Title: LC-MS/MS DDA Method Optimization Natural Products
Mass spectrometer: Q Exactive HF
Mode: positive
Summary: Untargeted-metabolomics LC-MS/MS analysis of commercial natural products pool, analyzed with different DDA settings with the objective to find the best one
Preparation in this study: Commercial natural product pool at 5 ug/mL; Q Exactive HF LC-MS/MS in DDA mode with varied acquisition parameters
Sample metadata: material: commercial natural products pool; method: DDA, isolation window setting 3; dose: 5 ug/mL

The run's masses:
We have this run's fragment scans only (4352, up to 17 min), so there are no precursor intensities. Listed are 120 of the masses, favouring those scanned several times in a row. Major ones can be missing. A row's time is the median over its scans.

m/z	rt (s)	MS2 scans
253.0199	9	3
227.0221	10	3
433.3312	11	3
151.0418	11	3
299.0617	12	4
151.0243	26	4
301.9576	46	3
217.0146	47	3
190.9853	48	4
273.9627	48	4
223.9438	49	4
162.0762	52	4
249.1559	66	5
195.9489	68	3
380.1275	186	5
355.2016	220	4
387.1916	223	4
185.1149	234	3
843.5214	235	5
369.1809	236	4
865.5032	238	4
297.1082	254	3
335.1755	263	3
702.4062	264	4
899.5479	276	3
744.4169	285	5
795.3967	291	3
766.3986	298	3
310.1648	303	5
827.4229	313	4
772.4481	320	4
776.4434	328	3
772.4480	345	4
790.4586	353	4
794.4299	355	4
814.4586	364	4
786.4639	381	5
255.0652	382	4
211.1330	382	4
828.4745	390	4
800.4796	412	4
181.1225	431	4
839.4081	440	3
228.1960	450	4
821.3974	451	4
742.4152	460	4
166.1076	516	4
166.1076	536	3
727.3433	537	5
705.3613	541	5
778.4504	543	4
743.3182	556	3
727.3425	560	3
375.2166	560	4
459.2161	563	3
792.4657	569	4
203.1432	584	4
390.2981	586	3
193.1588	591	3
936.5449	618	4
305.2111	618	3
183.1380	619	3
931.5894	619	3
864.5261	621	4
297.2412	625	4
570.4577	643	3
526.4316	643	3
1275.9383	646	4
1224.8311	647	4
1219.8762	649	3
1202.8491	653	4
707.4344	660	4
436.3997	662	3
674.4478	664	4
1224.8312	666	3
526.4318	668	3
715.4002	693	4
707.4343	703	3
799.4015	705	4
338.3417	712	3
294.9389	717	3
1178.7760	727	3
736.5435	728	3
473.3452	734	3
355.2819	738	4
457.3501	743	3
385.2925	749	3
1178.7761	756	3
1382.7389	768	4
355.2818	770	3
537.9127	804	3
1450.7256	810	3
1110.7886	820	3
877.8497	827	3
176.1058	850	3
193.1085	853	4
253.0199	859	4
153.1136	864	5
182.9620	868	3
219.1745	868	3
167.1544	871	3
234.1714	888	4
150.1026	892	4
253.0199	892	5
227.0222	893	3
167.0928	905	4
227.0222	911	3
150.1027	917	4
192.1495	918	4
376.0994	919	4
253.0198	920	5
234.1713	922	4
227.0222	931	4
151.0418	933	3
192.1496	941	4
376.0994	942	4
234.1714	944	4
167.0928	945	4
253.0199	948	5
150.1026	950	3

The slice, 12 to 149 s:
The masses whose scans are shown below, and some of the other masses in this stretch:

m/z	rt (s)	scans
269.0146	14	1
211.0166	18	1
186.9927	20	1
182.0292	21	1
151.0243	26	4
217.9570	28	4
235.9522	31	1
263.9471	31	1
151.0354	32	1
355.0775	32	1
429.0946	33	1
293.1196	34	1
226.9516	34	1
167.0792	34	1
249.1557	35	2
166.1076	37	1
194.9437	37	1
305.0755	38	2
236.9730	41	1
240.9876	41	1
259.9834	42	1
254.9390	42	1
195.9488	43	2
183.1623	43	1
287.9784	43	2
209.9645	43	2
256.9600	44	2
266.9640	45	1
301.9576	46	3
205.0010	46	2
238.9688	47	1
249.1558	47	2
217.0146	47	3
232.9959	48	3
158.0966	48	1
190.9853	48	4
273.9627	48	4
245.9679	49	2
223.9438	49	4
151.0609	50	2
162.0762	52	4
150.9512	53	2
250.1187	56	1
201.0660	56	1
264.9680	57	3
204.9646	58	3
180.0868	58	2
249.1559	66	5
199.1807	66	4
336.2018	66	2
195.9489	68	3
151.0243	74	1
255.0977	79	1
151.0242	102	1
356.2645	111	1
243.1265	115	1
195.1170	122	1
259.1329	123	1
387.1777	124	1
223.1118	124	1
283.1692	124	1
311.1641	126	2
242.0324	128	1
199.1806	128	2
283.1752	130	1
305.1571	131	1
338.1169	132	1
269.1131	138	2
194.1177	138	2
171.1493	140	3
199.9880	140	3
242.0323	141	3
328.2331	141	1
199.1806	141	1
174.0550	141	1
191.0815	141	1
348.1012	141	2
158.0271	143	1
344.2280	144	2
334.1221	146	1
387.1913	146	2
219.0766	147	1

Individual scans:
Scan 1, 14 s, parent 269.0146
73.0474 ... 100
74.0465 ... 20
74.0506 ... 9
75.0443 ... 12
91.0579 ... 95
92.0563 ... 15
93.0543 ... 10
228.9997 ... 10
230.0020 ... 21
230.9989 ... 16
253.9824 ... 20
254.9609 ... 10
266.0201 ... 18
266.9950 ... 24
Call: No confident match or formula.

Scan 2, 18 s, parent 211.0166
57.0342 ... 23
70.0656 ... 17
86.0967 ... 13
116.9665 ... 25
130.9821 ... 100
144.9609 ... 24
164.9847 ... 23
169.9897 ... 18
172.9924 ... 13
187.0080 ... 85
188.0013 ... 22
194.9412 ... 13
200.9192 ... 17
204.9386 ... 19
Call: Reads as inorganic or metal-containing ion.

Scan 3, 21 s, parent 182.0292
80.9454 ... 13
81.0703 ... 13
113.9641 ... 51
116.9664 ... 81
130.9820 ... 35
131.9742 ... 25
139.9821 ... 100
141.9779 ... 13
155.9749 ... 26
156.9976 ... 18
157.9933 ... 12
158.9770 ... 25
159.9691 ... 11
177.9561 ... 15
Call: Reads as inorganic or metal-containing ion.

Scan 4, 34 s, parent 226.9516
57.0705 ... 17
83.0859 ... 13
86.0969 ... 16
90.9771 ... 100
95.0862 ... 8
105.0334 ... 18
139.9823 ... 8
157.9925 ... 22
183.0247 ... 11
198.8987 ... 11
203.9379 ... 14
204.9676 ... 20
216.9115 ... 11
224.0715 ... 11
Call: Reads as salt cluster ion. A better scan would help confirm this.

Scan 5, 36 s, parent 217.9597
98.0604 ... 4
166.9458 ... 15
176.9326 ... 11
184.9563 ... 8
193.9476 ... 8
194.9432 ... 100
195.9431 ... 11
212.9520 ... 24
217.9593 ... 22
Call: Reads as inorganic or metal-containing ion. A better scan would help confirm this.

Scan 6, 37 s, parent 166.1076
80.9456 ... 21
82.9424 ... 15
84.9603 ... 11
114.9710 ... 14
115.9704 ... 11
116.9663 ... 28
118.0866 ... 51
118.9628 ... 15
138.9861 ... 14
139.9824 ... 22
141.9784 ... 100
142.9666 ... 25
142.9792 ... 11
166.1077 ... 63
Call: The ion is C6H16NO4+. A better scan would help confirm this. Much of the strong signal is not assigned to this ion.

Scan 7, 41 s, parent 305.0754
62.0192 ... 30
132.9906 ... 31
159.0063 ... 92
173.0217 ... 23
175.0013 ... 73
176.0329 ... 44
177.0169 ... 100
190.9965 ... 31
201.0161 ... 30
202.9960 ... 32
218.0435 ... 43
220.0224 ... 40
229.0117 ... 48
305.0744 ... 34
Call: Precursor loses C5H7NO3 to 176.0329.

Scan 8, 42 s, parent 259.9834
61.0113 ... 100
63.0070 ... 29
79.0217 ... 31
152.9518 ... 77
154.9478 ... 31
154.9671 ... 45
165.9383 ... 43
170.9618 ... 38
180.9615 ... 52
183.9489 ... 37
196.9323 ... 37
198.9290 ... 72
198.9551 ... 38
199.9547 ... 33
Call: Reads as inorganic or metal-containing ion.

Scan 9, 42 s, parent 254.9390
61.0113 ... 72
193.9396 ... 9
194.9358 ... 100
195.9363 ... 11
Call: Reads as inorganic or metal-containing ion.

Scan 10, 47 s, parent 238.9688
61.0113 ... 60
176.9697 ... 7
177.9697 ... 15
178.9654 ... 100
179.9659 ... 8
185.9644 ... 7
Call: Reads as inorganic or metal-containing ion.

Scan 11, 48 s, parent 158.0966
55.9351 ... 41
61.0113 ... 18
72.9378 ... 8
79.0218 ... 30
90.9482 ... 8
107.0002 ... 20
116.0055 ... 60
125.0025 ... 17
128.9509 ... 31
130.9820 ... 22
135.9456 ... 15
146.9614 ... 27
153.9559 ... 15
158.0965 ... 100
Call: Unassigned.

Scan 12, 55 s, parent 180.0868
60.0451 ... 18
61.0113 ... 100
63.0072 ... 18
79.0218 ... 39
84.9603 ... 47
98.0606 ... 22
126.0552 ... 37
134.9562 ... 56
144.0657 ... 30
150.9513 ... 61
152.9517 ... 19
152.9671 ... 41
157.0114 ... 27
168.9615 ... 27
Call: Ion C6H14NO5+, likely [M+H]+ of C6H13NO5; structure open. Much of the strong signal is not assigned to this ion.

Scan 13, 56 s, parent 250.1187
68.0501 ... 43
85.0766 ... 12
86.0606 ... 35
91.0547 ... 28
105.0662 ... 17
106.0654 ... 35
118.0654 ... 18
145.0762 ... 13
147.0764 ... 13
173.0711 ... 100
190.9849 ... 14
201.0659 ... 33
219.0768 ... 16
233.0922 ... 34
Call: Ion C12H16N3O3+, likely [M+NH4]+ of C12H12N2O3; structure open.
Peaks: m/z 68.0501 C4H6N+; m/z 85.0766 C4H9N2+; m/z 86.0606 C4H8NO+; m/z 91.0547 C7H7+; m/z 105.0662 C3H9N2O2+; m/z 106.0654 C7H8N+; m/z 118.0654 C8H8N+; m/z 145.0762 C9H9N2+; m/z 147.0764 C5H11N2O3+; m/z 173.0711 C10H9N2O+; m/z 201.0659 C11H9N2O2+; m/z 219.0768 C11H11N2O3+; m/z 233.0922 C12H13N2O3+

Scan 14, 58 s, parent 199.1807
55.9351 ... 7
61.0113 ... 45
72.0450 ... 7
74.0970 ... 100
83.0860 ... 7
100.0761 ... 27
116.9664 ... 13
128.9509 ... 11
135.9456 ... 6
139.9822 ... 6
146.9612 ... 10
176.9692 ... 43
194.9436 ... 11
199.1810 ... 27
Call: The ion is C11H23N2O+. A better scan would help confirm this.

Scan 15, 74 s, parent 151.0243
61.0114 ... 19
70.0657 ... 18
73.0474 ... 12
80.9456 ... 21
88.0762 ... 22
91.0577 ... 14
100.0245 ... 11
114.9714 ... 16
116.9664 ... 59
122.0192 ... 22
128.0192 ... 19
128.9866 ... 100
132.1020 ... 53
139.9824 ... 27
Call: No annotation.

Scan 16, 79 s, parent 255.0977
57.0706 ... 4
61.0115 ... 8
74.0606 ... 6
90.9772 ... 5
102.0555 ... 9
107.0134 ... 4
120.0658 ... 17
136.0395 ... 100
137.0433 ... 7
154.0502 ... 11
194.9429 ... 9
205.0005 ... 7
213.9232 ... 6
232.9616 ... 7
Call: Ion formula probably C11H15N2O5+.
Peaks: m/z 57.0706 C4H9+; m/z 74.0606 C3H8NO+; m/z 102.0555 C4H8NO2+; m/z 120.0658 C4H10NO3+; m/z 136.0395 C7H6NO2+; m/z 154.0502 C7H8NO3+

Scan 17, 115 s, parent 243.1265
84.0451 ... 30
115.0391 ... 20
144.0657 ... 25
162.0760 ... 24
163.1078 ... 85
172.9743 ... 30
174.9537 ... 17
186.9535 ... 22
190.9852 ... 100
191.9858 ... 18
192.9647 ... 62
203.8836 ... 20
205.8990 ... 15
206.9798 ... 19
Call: Unknown.

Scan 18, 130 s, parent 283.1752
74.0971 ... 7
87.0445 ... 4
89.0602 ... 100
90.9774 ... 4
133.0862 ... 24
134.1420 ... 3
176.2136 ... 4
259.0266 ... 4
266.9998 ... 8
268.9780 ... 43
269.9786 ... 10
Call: Likely Hexaethylene glycol, OCCOCCOCCOCCOCCOCCO (C12H26O7, [M+H]+). Class: Organooxygen compounds.
Possible structures for C12H26O7 [M+H]+ (probability): Hexaethylene glycol, OCCOCCOCCOCCOCCOCCO (0.86); none of these (0.14)
Peaks: m/z 87.0445 C4H7O2+; m/z 89.0602 C4H9O2+; m/z 133.0862 C6H13O3+

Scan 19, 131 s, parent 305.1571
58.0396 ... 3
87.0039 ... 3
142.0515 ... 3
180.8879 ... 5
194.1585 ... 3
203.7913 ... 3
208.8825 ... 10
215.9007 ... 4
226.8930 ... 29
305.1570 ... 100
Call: Comes out with scan 18, and the two masses fit one molecule, C12H26O7, as [M+H]+ there and [M+Na]+ here. That would make the ion C12H26NaO7+.

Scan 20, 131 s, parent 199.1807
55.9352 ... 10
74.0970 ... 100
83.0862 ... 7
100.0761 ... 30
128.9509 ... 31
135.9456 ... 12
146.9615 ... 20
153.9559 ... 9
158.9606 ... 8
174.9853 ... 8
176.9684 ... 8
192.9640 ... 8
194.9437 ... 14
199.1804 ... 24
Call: Ion C11H23N2O+, likely [M+H]+ of C11H22N2O; structure open. Class: Organic carbonic acids and derivatives.
Possible structures for C11H22N2O [M+H]+ (probability): 3-cyclohexyl-1,1-diethylurea, CCN(CC)C(=O)NC1CCCCC1 (0.45); none of these (0.55)
Peaks: m/z 74.0970 C4H12N+; m/z 83.0862 C6H11+; m/z 100.0761 C5H10NO+; m/z 199.1804 C11H23N2O+ precursor

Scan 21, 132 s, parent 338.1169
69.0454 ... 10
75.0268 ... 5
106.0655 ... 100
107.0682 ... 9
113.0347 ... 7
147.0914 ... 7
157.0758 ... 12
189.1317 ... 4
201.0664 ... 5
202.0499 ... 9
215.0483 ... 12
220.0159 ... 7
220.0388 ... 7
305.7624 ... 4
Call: Ion formula probably C15H20N3O4S+.
Peaks: m/z 69.0454 C3H5N2+; m/z 75.0268 C3H7S+; m/z 106.0655 C7H8N+; m/z 113.0347 C4H5N2O2+; m/z 147.0914 C9H11N2+; m/z 157.0758 C10H9N2+; m/z 201.0664 C11H9N2O2+; m/z 202.0499 C11H8NO3+; m/z 215.0483 C8H11N2O3S+; m/z 220.0388 C6H10N3O4S+

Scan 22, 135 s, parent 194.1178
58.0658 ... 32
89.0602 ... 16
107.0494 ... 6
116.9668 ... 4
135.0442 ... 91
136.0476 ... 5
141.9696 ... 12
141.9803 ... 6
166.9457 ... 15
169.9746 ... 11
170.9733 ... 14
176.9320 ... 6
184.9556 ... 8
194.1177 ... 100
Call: Ion C11H16NO2+, likely [M+H]+ of C11H15NO2; structure open.
Possible structures for C11H15NO2 [M+H]+ (probability): Butyl 4-aminobenzoate, CCCCOC(=O)c1ccc(N)cc1 (0.17); none of these (0.83)
Peaks: m/z 58.0658 C3H8N+; m/z 107.0494 C7H7O+; m/z 135.0442 C8H7O2+; m/z 194.1177 C11H16NO2+ precursor

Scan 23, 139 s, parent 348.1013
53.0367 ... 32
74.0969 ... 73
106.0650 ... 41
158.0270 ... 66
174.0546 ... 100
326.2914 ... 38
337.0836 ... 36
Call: Ion C16H18N3O4S+, likely [M+H]+ of C16H17N3O4S; structure open.
Peaks: m/z 74.0969 C4H12N+; m/z 106.0650 C7H8N+; m/z 158.0270 C6H8NO2S+; m/z 174.0546 C10H8NO2+

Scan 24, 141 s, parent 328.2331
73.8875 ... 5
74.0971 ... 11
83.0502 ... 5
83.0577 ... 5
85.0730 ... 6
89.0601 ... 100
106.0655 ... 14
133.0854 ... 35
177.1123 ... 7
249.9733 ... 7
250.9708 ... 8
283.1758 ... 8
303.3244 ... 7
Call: Ion C14H34NO7+, likely [M+NH4]+ of C14H30O7; structure open. Class: Organooxygen compounds.
Possible structures for C14H30O7 [M+NH4]+ (probability): CCOCCOCCOCCOCCOCCOCCO (0.48); CCC(O)COCCOCCOCCOCCOCCO (0.03); none of these (0.49)
Peaks: m/z 83.0502 C5H7O+; m/z 89.0601 C4H9O2+; m/z 133.0854 C6H13O3+; m/z 177.1123 C8H17O4+; m/z 283.1758 C12H27O7+

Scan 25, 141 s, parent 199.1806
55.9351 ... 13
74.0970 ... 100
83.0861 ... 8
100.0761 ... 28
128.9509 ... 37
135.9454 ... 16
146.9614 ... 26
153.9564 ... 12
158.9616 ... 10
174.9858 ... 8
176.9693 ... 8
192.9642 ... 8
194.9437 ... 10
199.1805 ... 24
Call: Ion C11H23N2O+, likely [M+H]+ of C11H22N2O; structure open. Class: Organic carbonic acids and derivatives.
Possible structures for C11H22N2O [M+H]+ (probability): 3-cyclohexyl-1,1-diethylurea, CCN(CC)C(=O)NC1CCCCC1 (0.45); none of these (0.55)
Peaks: m/z 74.0970 C4H12N+; m/z 83.0861 C6H11+; m/z 100.0761 C5H10NO+; m/z 199.1805 C11H23N2O+ precursor

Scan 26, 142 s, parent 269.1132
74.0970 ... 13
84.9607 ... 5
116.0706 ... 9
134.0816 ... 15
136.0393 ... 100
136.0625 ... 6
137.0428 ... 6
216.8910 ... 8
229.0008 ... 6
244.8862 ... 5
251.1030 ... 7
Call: Ion C12H17N2O5+, likely [M+H]+ of C12H16N2O5; structure open.
Possible structures for C12H16N2O5 [M+H]+ (probability): COC(=O)C(NC(=O)c1cccc(N)c1O)C(C)O (in silico) (0.20); none of these (0.80)
Peaks: m/z 74.0970 C4H12N+; m/z 116.0706 C5H10NO2+; m/z 134.0816 C5H12NO3+; m/z 136.0393 C7H6NO2+; m/z 251.1030 C12H15N2O4+

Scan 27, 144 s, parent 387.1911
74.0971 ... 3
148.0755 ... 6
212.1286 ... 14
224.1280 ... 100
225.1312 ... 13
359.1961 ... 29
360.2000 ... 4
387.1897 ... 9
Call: Ion C21H27N2O5+, likely [M+H]+ of C21H26N2O5; structure open.
Peaks: m/z 148.0755 C9H10NO+; m/z 212.1286 C11H18NO3+; m/z 224.1280 C12H18NO3+; m/z 359.1961 C20H27N2O4+; m/z 387.1897 C21H27N2O5+ precursor

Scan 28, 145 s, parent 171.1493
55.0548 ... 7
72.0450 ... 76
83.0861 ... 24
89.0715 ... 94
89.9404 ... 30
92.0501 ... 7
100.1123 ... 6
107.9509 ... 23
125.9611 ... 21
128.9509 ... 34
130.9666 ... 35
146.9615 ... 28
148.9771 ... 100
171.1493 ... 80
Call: Ion formula probably C9H19N2O+.

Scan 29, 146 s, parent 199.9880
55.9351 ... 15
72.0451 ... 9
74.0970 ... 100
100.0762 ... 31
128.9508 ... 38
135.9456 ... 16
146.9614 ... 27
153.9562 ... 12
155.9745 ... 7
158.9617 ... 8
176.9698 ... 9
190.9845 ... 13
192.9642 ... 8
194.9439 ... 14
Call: Reads as inorganic or metal-containing ion.

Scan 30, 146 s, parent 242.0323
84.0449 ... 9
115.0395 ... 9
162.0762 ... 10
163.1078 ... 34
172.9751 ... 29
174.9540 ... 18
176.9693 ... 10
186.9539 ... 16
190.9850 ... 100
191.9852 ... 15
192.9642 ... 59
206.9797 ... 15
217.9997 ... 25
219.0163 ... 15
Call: Reads as inorganic or metal-containing ion.

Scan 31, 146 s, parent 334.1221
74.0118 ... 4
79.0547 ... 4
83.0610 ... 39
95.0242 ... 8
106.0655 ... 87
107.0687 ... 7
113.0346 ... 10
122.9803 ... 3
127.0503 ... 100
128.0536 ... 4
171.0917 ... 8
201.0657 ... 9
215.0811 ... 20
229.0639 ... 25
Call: By mass alone: 171.0917 C11H11N2+, 127.0503 C5H7N2O2+, 113.0346 C4H5N2O2+, 106.0655 C7H8N+, 95.0242 C4H3N2O+.

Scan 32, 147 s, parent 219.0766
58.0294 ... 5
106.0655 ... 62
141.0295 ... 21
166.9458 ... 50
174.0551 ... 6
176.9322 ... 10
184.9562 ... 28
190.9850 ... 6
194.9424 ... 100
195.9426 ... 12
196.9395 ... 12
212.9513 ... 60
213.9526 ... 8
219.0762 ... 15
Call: The ion is C11H11N2O3+. A better scan would help confirm this. Much of the strong signal is not assigned to this ion.

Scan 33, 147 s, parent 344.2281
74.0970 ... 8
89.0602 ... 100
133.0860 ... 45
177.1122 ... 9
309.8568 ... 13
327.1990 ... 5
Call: Best structure, with high confidence: heptaethylene glycol, OCCOCCOCCOCCOCCOCCOCCO (C14H30O8, [M+NH4]+). Class: Organooxygen compounds.
Possible structures for C14H30O8 [M+NH4]+ (probability): heptaethylene glycol, OCCOCCOCCOCCOCCOCCOCCO (0.94); none of these (0.06)
Peaks: m/z 89.0602 C4H9O2+; m/z 133.0860 C6H13O3+; m/z 177.1122 C8H17O4+

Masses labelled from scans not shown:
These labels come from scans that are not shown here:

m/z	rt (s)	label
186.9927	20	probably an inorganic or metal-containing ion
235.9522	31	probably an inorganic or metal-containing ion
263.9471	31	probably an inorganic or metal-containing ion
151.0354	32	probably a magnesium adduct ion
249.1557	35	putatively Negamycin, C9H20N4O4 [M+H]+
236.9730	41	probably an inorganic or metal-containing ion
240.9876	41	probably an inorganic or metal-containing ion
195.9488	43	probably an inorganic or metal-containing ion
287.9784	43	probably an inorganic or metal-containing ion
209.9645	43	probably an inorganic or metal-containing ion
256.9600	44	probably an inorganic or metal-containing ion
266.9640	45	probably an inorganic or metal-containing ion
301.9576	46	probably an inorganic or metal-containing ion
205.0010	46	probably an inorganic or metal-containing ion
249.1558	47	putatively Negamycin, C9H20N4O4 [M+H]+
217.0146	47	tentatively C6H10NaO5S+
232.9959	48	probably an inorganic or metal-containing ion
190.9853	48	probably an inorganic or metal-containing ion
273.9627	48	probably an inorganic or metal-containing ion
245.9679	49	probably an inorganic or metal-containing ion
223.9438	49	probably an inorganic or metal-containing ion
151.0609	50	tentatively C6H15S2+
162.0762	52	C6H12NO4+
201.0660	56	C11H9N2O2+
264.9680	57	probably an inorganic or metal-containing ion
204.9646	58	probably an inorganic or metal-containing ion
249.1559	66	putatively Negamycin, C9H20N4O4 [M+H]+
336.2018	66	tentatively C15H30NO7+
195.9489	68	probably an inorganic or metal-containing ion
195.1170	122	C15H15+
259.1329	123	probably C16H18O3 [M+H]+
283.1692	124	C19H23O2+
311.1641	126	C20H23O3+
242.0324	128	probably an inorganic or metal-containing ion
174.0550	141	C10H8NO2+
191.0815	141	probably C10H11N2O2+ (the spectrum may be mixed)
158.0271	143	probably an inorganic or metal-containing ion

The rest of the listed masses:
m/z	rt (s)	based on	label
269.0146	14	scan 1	not assigned
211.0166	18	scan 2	probably an inorganic or metal-containing ion
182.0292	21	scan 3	probably an inorganic or metal-containing ion
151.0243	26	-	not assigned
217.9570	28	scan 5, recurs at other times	probably an inorganic or metal-containing ion (perhaps background, or a peak's tail)
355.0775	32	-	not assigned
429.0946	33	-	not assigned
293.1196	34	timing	probably [M+2Na-H]+ of the molecule that gives 249.1557 (putatively Negamycin)
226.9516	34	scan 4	probably a salt cluster ion
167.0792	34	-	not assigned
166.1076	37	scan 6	probably C6H16NO4+ (the spectrum may be mixed)
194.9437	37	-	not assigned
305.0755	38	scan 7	not assigned
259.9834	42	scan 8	probably an inorganic or metal-containing ion
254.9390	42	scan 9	probably an inorganic or metal-containing ion
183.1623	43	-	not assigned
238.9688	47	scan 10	probably an inorganic or metal-containing ion
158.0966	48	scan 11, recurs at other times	not assigned (perhaps background, or a peak's tail)
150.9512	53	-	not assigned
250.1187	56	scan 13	probably C12H12N2O3 [M+NH4]+
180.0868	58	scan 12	probably C6H13NO5 [M+H]+ (the spectrum may be mixed)
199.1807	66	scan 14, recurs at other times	probably C11H23N2O+ (perhaps background, or a peak's tail)
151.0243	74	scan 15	not assigned
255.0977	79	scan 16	tentatively C11H15N2O5+
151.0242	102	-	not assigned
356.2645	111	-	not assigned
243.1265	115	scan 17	not assigned
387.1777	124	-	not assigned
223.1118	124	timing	probably [M+H-2H2O]+ of the molecule that gives 259.1329 (C16H18O3)
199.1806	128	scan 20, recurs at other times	probably C11H22N2O [M+H]+ (perhaps background, or a peak's tail)
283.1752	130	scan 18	likely Hexaethylene glycol, C12H26O7 [M+H]+, usually a lab contaminant
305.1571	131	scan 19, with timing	probably [M+Na]+ of the molecule that gives 283.1752 (likely Hexaethylene glycol), usually a lab contaminant
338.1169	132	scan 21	tentatively C15H20N3O4S+
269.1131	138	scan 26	probably C12H16N2O5 [M+H]+
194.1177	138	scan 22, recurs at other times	probably C11H15NO2 [M+H]+ (perhaps background, or a peak's tail)
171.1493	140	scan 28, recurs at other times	tentatively C9H19N2O+ (perhaps background, or a peak's tail)
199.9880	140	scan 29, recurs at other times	probably an inorganic or metal-containing ion (perhaps background, or a peak's tail)
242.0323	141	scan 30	probably an inorganic or metal-containing ion
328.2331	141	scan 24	probably C14H30O7 [M+NH4]+, in a PEG-type series, so probably a contaminant
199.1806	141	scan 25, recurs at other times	probably C11H22N2O [M+H]+ (perhaps background, or a peak's tail)
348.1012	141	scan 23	probably C16H17N3O4S [M+H]+
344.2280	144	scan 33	heptaethylene glycol, C14H30O8 [M+NH4]+, usually a lab contaminant
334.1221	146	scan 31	not assigned
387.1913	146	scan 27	probably C21H26N2O5 [M+H]+
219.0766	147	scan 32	probably C11H11N2O3+ (the spectrum may be mixed)

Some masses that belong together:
- At 35 s, 2 masses probably come from one molecule, putatively Negamycin (C9H20N4O4): 249.1557 [M+H]+ and 293.1196 [M+2Na-H]+.
- At 123 s, 2 masses probably come from one molecule, C16H18O3: 259.1329 [M+H]+ and 223.1118 [M+H-2H2O]+.
- At 130 s, 2 masses probably come from one molecule, likely Hexaethylene glycol (C12H26O7), usually a lab contaminant: 283.1752 [M+H]+ and 305.1571 [M+Na]+.